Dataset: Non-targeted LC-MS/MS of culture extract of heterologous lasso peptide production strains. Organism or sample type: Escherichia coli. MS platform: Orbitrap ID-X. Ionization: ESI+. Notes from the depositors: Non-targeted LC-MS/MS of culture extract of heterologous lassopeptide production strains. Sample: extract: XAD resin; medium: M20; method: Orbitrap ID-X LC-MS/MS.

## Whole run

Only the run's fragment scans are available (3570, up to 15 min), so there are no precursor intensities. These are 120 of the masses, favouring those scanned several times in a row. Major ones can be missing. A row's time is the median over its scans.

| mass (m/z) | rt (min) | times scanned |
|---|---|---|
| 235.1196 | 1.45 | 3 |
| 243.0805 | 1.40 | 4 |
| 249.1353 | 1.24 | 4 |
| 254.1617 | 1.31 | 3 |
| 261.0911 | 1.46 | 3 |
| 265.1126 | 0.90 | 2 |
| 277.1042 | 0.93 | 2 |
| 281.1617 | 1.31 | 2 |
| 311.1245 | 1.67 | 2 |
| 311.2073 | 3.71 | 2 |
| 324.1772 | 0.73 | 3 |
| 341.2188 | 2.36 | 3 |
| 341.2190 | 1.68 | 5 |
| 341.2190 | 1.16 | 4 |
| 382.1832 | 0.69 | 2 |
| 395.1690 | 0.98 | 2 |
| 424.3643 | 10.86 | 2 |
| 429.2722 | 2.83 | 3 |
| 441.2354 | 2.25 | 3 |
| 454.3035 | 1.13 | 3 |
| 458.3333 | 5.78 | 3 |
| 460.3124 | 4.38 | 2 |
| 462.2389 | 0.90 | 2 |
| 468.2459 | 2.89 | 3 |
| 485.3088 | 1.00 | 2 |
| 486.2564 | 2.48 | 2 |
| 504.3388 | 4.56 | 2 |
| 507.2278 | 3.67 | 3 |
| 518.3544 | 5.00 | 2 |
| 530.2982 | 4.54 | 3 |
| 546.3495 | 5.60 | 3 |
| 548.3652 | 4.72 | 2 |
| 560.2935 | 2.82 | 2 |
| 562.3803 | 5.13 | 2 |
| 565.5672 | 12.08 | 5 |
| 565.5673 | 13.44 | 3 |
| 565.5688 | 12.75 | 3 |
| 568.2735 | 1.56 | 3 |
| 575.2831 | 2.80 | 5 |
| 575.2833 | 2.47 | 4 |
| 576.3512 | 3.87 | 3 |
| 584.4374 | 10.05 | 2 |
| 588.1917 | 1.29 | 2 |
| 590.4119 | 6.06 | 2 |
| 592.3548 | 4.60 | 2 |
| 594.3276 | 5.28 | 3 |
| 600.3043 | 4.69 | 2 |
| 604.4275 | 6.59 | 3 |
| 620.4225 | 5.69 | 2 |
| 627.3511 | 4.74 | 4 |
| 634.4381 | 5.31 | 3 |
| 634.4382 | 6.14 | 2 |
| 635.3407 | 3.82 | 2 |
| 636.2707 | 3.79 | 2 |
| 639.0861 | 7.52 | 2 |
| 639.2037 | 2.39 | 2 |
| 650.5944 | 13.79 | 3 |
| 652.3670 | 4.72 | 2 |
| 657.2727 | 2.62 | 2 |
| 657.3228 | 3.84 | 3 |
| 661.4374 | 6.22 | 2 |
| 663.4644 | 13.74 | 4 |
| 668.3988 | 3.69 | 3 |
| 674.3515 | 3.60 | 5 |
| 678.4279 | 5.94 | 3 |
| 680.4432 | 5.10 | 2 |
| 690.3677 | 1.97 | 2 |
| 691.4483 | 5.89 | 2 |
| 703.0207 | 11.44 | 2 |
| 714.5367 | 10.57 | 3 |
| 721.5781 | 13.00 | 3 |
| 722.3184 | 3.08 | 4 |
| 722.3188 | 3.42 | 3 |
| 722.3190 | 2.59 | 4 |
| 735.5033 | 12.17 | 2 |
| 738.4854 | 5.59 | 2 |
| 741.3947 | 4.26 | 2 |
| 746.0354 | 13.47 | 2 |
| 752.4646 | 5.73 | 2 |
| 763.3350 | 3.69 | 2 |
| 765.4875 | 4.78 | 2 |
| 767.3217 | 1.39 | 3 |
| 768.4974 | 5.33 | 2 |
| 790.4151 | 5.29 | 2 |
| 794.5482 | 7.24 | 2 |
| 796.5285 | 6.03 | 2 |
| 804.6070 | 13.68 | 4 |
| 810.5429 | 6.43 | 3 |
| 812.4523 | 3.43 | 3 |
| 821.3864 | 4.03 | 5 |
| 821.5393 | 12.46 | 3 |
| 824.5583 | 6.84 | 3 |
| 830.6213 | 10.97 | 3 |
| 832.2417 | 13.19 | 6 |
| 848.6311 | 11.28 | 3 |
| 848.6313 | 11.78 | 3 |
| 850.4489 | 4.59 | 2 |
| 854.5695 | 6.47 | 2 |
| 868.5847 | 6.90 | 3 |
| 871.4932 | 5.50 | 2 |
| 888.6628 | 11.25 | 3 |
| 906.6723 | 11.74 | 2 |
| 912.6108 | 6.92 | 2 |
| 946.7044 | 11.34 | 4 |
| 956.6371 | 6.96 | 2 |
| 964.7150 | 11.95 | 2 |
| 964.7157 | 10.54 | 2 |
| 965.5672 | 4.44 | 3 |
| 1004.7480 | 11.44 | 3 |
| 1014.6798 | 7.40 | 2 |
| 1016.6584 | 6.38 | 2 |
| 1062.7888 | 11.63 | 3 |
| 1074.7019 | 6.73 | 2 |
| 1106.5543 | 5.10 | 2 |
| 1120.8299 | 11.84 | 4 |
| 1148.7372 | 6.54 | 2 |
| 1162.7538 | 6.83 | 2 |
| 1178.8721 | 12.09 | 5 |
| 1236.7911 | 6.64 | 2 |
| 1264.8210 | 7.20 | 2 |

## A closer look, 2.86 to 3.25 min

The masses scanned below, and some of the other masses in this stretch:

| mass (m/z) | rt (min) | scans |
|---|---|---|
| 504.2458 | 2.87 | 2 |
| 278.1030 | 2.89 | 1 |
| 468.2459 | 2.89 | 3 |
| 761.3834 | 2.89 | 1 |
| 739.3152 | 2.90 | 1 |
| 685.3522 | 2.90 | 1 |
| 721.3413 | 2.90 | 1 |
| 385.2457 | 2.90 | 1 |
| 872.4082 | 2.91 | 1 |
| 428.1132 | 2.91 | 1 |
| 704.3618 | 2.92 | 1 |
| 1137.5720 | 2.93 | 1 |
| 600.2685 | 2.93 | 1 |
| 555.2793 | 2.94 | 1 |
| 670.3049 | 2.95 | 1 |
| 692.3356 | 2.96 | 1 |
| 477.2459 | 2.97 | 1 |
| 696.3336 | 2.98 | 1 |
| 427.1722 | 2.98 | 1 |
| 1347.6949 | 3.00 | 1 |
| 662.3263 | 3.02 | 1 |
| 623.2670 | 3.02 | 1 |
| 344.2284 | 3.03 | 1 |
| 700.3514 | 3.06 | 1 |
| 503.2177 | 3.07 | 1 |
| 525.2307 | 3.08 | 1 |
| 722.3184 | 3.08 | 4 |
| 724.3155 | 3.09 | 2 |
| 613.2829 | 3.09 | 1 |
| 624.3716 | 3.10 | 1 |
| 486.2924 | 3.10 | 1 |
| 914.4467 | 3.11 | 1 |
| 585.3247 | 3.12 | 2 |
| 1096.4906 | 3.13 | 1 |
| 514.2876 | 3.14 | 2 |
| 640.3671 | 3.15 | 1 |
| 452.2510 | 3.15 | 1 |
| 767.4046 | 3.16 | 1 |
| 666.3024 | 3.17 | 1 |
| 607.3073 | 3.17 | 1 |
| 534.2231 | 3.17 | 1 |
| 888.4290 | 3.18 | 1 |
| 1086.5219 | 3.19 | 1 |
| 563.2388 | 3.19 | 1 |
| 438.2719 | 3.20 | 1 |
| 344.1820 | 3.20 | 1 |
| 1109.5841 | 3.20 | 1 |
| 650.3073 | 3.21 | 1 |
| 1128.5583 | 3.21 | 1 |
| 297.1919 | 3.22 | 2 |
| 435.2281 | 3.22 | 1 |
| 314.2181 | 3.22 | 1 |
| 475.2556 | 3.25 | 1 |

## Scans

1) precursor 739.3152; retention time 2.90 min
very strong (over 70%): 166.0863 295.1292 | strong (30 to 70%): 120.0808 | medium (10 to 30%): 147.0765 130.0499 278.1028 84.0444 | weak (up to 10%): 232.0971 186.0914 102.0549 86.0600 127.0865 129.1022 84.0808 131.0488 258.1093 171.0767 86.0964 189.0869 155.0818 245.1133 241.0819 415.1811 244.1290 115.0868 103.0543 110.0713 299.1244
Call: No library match. Tentative formulas, best first: C31H51N2O18+, score 0.51. Assuming C31H51N2O18+: fragment formulas: 295.1292 C14H19N2O5+, 278.1028 C14H16NO5+, 232.0971 C13H14NO3+, 186.0914 C12H12NO+, 166.0863 C9H12NO2+, 147.0765 C5H11N2O3+, 130.0499 C5H8NO3+, 127.0865 C6H11N2O+, 120.0808 C8H10N+, 102.0549 C4H8NO2+, 86.0600 C4H8NO+, 84.0444 C4H6NO+.

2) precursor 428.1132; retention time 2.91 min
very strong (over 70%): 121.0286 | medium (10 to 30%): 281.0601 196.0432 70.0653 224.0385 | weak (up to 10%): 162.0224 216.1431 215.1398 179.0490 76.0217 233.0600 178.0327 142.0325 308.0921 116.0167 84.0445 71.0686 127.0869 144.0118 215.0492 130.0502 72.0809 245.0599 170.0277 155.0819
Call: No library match. Tentative formulas, best first: C17H22N3O8S+, score 0.71. Top candidate: [M+H]+ of C17H21N3O8S. Assuming C17H22N3O8S+: assigned ions: 281.0601 C12H13N2O4S+, 224.0385 C10H10NO3S+, 196.0432 C9H10NO2S+, 162.0224 C5H8NO3S+, 121.0286 C7H5O2+, 76.0217 C2H6NS+, 70.0653 C4H8N+.

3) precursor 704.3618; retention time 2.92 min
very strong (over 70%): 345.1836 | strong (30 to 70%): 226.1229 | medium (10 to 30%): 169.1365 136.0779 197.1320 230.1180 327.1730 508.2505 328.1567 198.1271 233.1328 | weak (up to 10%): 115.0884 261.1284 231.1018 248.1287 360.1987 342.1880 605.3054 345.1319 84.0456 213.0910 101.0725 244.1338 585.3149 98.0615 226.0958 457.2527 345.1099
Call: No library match. Tentative formulas, best first: C32H54N3O14+, score 0.20.

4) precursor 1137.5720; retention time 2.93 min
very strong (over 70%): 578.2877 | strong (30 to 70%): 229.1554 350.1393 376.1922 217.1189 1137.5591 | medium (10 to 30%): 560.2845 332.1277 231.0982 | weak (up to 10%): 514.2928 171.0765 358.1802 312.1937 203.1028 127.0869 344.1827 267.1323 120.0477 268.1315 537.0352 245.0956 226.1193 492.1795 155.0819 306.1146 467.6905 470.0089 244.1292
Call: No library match. Formula: undetermined. Fragments with one fitting formula: 171.0765 C7H11N2O3+, 127.0869 C6H11N2O+.

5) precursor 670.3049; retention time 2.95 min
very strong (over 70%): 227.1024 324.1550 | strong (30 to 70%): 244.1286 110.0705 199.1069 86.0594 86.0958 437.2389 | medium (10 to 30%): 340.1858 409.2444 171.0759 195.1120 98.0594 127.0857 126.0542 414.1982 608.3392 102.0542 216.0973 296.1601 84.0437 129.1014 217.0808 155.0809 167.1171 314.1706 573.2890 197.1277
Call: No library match. Formula: undetermined. Fragments with one fitting formula: 171.0759 C7H11N2O3+.

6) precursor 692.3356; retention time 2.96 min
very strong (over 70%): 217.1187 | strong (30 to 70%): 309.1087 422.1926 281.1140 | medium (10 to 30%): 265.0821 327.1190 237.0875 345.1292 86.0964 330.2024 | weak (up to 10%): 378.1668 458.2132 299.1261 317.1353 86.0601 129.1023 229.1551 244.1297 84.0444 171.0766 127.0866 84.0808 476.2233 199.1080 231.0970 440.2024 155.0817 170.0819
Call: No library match. Formula: undetermined. Fragments with one fitting formula: 129.1023 C6H13N2O+, 86.0964 C5H12N+, 86.0601 C4H8NO+.

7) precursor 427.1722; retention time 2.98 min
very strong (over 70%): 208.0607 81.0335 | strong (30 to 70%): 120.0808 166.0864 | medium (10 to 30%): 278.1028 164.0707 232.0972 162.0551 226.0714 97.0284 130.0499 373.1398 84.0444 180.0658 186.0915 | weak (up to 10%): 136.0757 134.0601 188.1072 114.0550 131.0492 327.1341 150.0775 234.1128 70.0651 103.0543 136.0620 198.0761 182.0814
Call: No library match. Tentative formulas, best first: C19H27N2O9+, score 0.69. Top candidate: [M+H]+ of C19H26N2O9. Assuming C19H27N2O9+: peaks explained: 373.1398 C19H21N2O6+, 327.1341 C18H19N2O4+, 278.1028 C14H16NO5+, 234.1128 C13H16NO3+, 232.0972 C13H14NO3+, 226.0714 C10H12NO5+, 208.0607 C10H10NO4+, 188.1072 C12H14NO+, 186.0915 C12H12NO+, 180.0658 C9H10NO3+, 166.0864 C9H12NO2+, 164.0707 C9H10NO2+, 162.0551 C9H8NO2+, 136.0757 C8H10NO+, 134.0601 C8H8NO+, 131.0492 C9H7O+, 130.0499 C5H8NO3+, 120.0808 C8H10N+, 114.0550 C5H8NO2+, 97.0284 C5H5O2+, 84.0444 C4H6NO+, 81.0335 C5H5O+, 70.0651 C4H8N+. Neutral losses: 3 H2O to 373.1398.

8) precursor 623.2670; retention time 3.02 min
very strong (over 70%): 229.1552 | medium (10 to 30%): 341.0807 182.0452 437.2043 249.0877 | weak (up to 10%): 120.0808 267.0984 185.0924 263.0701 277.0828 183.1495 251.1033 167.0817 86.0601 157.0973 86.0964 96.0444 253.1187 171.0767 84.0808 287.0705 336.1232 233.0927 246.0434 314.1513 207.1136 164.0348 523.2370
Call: Likely formula C27H38N6O11 ([M+H]+, ion C27H39N6O11+). Confidence 0.86. Likely class: Polypeptides. A better scan would help confirm this.
Peaks:
  437.2043 C20H29N4O7+
  341.0807 C22H13O4+
  263.0701 C17H11O3+
  253.1187 C12H17N2O4+
  229.1552 C11H21N2O3+
  185.0924 C8H13N2O3+
  183.1495 C10H19N2O+
  182.0452 C8H8NO4+
  171.0767 C7H11N2O3+
  167.0817 C8H11N2O2+
  157.0973 C7H13N2O2+
  120.0808 C8H10N+
  96.0444 C5H6NO+
  86.0964 C5H12N+
  86.0601 C4H8NO+
  84.0808 C5H10N+

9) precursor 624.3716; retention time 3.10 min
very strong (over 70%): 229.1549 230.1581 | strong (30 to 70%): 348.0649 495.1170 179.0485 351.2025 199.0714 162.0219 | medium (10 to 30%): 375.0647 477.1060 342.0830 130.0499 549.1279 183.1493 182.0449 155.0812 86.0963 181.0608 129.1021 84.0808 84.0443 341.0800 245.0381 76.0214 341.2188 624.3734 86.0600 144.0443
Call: Likely formula C29H49N7O8 ([M+H]+, ion C29H50N7O8+). A better scan would help confirm this. Confidence 0.79.
Peaks:
  624.3734 precursor
  342.0830 C15H12N5O5+
  341.2188 C16H29N4O4+
  229.1549 C11H21N2O3+
  199.0714 C8H11N2O4+
  183.1493 C10H19N2O+
  182.0449 C8H8NO4+
  181.0608 C8H9N2O3+
  179.0485 C13H7O+
  155.0812 C7H11N2O2+
  144.0443 C9H6NO+
  130.0499 C5H8NO3+
  129.1021 C6H13N2O+
  86.0963 C5H12N+
  86.0600 C4H8NO+
  84.0808 C5H10N+
  84.0443 C4H6NO+

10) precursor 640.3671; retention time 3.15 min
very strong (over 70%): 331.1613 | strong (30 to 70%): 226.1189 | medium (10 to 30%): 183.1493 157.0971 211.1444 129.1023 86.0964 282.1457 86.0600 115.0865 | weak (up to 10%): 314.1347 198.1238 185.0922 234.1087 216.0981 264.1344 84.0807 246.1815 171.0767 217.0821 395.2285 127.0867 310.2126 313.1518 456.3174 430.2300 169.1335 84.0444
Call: Tentative composition C29H50N7O9+. This spectrum alone may not be enough to confirm it. Confidence 0.58.
Peaks:
  430.2300 C18H32N5O7+
  331.1613 C13H23N4O6+
  314.1347 C13H20N3O6+
  313.1518 C13H21N4O5+
  310.2126 C16H28N3O3+
  264.1344 C13H18N3O3+
  246.1815 C11H24N3O3+
  234.1087 C8H16N3O5+
  226.1189 C10H16N3O3+
  217.0821 C8H13N2O5+
  216.0981 C8H14N3O4+
  211.1444 C11H19N2O2+
  198.1238 C9H16N3O2+
  185.0922 C8H13N2O3+
  183.1493 C10H19N2O+
  171.0767 C7H11N2O3+
  169.1335 C9H17N2O+
  157.0971 C7H13N2O2+
  129.1023 C6H13N2O+
  127.0867 C6H11N2O+
  115.0865 C5H11N2O+
  86.0964 C5H12N+
  86.0600 C4H8NO+
  84.0807 C5H10N+
  84.0444 C4H6NO+

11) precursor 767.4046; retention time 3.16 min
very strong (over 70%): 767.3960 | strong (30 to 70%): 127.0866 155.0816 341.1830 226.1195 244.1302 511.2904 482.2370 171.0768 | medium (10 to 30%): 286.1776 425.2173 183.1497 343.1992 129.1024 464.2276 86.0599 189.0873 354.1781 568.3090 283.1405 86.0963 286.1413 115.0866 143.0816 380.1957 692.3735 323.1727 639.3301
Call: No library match. Formula: undetermined. Neutral losses: C2H5NO2 to 692.3735. Fragments with one fitting formula: 171.0768 C7H11N2O3+, 155.0816 C7H11N2O2+, 143.0816 C6H11N2O2+, 129.1024 C6H13N2O+, 127.0866 C6H11N2O+, 115.0866 C5H11N2O+, 86.0963 C5H12N+, 86.0599 C4H8NO+. Commonly read as 86.0963 (leucine or isoleucine immonium), though other structures fit.

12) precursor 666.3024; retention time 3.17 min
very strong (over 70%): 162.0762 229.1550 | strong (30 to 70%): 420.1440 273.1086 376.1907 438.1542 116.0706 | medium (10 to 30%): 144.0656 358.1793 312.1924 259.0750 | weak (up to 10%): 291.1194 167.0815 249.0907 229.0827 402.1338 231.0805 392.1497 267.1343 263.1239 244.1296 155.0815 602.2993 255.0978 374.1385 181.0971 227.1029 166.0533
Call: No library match. Formula: undetermined. Fragments with one fitting formula: 167.0815 C8H11N2O2+, 162.0762 C6H12NO4+, 155.0815 C7H11N2O2+, 144.0656 C6H10NO3+, 116.0706 C5H10NO2+.

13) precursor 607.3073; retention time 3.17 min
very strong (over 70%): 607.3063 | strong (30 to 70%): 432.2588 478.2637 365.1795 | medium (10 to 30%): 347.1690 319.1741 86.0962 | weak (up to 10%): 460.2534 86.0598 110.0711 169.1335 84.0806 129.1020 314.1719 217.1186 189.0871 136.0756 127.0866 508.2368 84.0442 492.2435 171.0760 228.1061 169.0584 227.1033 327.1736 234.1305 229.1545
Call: Tentatively CC(C)CC(NC(=O)C(CCC(N)=O)NC(=O)C1CCCN1C(=O)C(N)C(C)C)C(=O)NC(CCC(=O)O)C(=O)O or a related isomer (C26H44N6O9, [M+Na]+). Confidence 0.51. Likely class: Polypeptides.
Structure candidates for C26H44N6O9 [M+Na]+, most likely first:
  10% CC(C)CC(NC(=O)C(CCC(N)=O)NC(=O)C1CCCN1C(=O)C(N)C(C)C)C(=O)NC(CCC(=O)O)C(=O)O
  3% CCC(C)C(NC(=O)C(CCC(N)=O)NC(=O)C1CCCN1C(=O)C(N)C(C)C)C(=O)NC(CCC(=O)O)C(=O)O (in silico)
  87% not listed
Peaks:
  607.3063 precursor
  508.2368 C21H35N5NaO8+ (C5H9NO lost)
  492.2435 C21H35N5NaO7+
  478.2637 C21H37N5NaO6+
  229.1545 C11H21N2O3+
  228.1061 C6H15N5NaO3+
  217.1186 C9H17N2O4+
  189.0871 C7H13N2O4+
  171.0760 C7H11N2O3+
  169.1335 C9H17N2O+
  169.0584 C5H10N2NaO3+
  136.0756 C8H10NO+
  129.1020 C6H13N2O+
  127.0866 C6H11N2O+
  110.0711 C5H8N3+
  86.0962 C5H12N+
  86.0598 C4H8NO+
  84.0806 C5H10N+
  84.0442 C4H6NO+

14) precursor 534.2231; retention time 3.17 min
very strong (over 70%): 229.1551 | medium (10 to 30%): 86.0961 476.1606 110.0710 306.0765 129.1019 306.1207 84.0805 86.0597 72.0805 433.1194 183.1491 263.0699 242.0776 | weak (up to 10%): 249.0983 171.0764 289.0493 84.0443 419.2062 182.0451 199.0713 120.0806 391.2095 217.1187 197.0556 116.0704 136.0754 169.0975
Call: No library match. Formula: undetermined. Fragments with one fitting formula: 171.0764 C7H11N2O3+, 110.0710 C5H8N3+, 86.0961 C5H12N+, 86.0597 C4H8NO+, 84.0805 C5H10N+, 84.0443 C4H6NO+, 72.0805 C4H10N+. Commonly read as 110.0710 (histidine immonium), 86.0961 (leucine or isoleucine immonium), though other structures fit.

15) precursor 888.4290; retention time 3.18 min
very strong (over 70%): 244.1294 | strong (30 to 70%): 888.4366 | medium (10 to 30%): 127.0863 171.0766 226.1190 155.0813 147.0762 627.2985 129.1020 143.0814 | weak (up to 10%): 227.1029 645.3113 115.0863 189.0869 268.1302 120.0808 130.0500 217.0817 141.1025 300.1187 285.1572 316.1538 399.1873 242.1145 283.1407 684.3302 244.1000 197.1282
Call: Tentative composition C40H59N10O13+. What was isolated is the M+1 isotope of that ion. Confidence 0.64.

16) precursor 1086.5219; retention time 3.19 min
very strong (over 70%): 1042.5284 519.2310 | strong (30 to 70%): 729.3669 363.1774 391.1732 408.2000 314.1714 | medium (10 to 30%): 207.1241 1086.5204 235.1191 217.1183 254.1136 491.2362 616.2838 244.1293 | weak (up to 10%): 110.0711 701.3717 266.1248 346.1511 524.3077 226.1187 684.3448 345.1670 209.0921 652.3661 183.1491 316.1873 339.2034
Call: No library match. Formula: undetermined. Neutral losses: CO2 to 1042.5284. Fragments with one fitting formula: 110.0711 C5H8N3+.

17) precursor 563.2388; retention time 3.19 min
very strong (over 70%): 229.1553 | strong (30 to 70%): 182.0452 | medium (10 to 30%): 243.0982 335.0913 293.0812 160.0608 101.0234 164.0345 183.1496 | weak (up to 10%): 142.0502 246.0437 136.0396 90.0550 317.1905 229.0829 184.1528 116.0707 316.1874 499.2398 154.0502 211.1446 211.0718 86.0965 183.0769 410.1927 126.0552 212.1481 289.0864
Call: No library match. Formula: undetermined. Fragments with one fitting formula: 160.0608 C6H10NO4+, 142.0502 C6H8NO3+, 101.0234 C4H5O3+.

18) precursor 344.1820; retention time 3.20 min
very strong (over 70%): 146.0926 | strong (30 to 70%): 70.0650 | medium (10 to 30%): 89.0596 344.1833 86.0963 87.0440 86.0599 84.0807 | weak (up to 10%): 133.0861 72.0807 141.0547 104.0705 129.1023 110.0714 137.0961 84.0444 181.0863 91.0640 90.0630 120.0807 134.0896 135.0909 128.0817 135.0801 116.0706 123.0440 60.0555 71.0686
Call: Tentative composition C15H26N3O6+. A better scan would help confirm this. Confidence 0.69.
Peaks:
  344.1833 precursor
  181.0863 C10H13O3+
  146.0926 C5H12N3O2+
  141.0547 C7H9O3+
  137.0961 C9H13O+
  129.1023 C6H13N2O+
  120.0807 C8H10N+
  110.0714 C5H8N3+
  104.0705 C4H10NO2+
  89.0596 C4H9O2+
  87.0440 C4H7O2+
  86.0963 C5H12N+
  86.0599 C4H8NO+
  84.0807 C5H10N+
  84.0444 C4H6NO+
  72.0807 C4H10N+
  70.0650 C4H8N+

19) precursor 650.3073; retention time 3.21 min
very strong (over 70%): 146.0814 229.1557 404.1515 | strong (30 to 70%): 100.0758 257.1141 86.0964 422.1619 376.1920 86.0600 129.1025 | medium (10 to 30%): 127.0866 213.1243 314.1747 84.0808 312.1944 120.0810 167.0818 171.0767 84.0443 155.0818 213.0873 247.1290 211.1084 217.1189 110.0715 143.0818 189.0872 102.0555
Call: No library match. Formula: undetermined. Fragments with one fitting formula: 171.0767 C7H11N2O3+, 167.0818 C8H11N2O2+, 155.0818 C7H11N2O2+, 146.0814 C6H12NO3+, 143.0818 C6H11N2O2+, 129.1025 C6H13N2O+, 127.0866 C6H11N2O+, 120.0810 C8H10N+, 110.0715 C5H8N3+, 102.0555 C4H8NO2+, 100.0758 C5H10NO+, 86.0964 C5H12N+, 86.0600 C4H8NO+, 84.0808 C5H10N+, 84.0443 C4H6NO+. Commonly read as 120.0810 (phenylalanine immonium), 86.0964 (leucine or isoleucine immonium), 84.0808 (lysine or pipecolate immonium), though other structures fit.

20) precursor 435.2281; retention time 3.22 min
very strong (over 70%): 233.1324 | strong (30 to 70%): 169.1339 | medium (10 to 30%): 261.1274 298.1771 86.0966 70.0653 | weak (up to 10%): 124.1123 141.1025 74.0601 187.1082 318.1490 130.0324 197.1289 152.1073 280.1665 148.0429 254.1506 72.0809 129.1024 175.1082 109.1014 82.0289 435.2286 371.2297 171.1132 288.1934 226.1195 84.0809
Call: Likely formula C18H34N4O6S ([M+H]+, ion C18H35N4O6S+). Confidence 0.73.
Peaks:
  435.2286 precursor
  318.1490 C13H24N3O4S+
  298.1771 C14H24N3O4+
  280.1665 C14H22N3O3+
  261.1274 C11H21N2O3S+
  254.1506 C12H20N3O3+
  197.1289 C10H17N2O2+
  187.1082 C8H15N2O3+
  169.1339 C9H17N2O+
  152.1073 C9H14NO+
  148.0429 C5H10NO2S+
  141.1025 C7H13N2O+
  130.0324 C5H8NOS+
  124.1123 C8H14N+
  86.0966 C5H12N+
  74.0601 C3H8NO+
  70.0653 C4H8N+

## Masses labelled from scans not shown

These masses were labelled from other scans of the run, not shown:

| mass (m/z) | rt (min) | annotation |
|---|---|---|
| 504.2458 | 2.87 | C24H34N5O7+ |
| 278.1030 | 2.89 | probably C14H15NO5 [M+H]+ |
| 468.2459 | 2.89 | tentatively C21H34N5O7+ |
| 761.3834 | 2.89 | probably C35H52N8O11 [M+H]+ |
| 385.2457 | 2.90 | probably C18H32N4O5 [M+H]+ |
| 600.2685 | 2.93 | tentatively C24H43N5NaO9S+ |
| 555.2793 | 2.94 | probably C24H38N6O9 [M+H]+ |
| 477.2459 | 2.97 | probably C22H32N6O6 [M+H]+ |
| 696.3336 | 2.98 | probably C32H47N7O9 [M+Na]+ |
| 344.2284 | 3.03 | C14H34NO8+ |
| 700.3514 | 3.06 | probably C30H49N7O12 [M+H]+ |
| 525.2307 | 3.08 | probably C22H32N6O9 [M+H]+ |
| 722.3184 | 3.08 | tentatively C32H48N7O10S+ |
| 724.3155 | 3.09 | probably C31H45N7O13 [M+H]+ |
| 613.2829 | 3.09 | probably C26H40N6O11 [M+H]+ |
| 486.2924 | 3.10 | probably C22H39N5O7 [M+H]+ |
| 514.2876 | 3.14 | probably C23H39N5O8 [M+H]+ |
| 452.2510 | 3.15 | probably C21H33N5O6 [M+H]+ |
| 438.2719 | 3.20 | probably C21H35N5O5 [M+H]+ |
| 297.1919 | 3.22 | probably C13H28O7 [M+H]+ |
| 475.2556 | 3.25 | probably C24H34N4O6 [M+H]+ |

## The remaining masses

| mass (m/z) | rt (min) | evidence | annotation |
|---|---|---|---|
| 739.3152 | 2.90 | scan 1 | unknown |
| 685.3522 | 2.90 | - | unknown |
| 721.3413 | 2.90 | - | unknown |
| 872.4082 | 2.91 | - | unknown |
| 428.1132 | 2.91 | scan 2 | unknown |
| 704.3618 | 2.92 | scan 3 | unknown |
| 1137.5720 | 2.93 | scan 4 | unknown |
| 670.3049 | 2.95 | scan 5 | unknown |
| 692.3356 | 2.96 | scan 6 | unknown |
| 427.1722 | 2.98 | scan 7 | unknown |
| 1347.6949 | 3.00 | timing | probably [2M+H]+ of the molecule that gives 696.3336 (C32H47N7O9) |
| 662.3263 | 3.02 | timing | probably [M+K]+ of the molecule that gives 624.3716 (C29H49N7O8) |
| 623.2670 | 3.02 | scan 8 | probably C27H38N6O11 [M+H]+ |
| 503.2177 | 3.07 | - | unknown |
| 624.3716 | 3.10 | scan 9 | probably C29H49N7O8 [M+H]+ |
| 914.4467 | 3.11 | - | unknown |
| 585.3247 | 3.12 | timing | probably [M+H]+ of the molecule that gives 607.3073 (C26H44N6O9) |
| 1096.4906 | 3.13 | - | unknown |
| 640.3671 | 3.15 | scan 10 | tentatively C29H50N7O9+ |
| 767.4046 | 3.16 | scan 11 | unknown |
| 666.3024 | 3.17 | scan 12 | unknown |
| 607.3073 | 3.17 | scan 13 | tentatively CC(C)CC(NC(=O)C(CCC(N)=O)NC(=O)C1CCCN1C(=O)C(N)C(C)C)C(=O)NC(CCC(=O)O)C(=O)O or an isomer, C26H44N6O9 [M+Na]+ |
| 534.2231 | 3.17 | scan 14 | unknown |
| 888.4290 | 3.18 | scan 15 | perhaps an isotope peak of C40H59N10O13+ |
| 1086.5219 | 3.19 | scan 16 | unknown |
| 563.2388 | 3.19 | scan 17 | unknown |
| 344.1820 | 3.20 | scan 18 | tentatively C15H26N3O6+ |
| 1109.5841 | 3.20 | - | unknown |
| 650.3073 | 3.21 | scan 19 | unknown |
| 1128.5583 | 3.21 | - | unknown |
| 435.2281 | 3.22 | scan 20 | probably C18H34N4O6S [M+H]+ |
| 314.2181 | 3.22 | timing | probably [M+NH4]+ of the molecule that gives 297.1919 (C13H28O7) |

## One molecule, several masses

- At 2.98 min, 2 masses probably come from one molecule, C32H47N7O9: 696.3336 [M+Na]+ and 1347.6949 [2M+H]+.
- At 3.10 min, 2 masses probably come from one molecule, C29H49N7O8: 624.3716 [M+H]+ and 662.3263 [M+K]+.
- At 3.17 min, 2 masses probably come from one molecule, tentatively CC(C)CC(NC(=O)C(CCC(N)=O)NC(=O)C1CCCN1C(=O)C(N)C(C)C)C(=O)NC(CCC(=O)O)C(=O)O or an isomer (C26H44N6O9): 607.3073 [M+Na]+ and 585.3247 [M+H]+.
- At 3.22 min, 2 masses probably come from one molecule, C13H28O7: 297.1919 [M+H]+ and 314.2181 [M+NH4]+.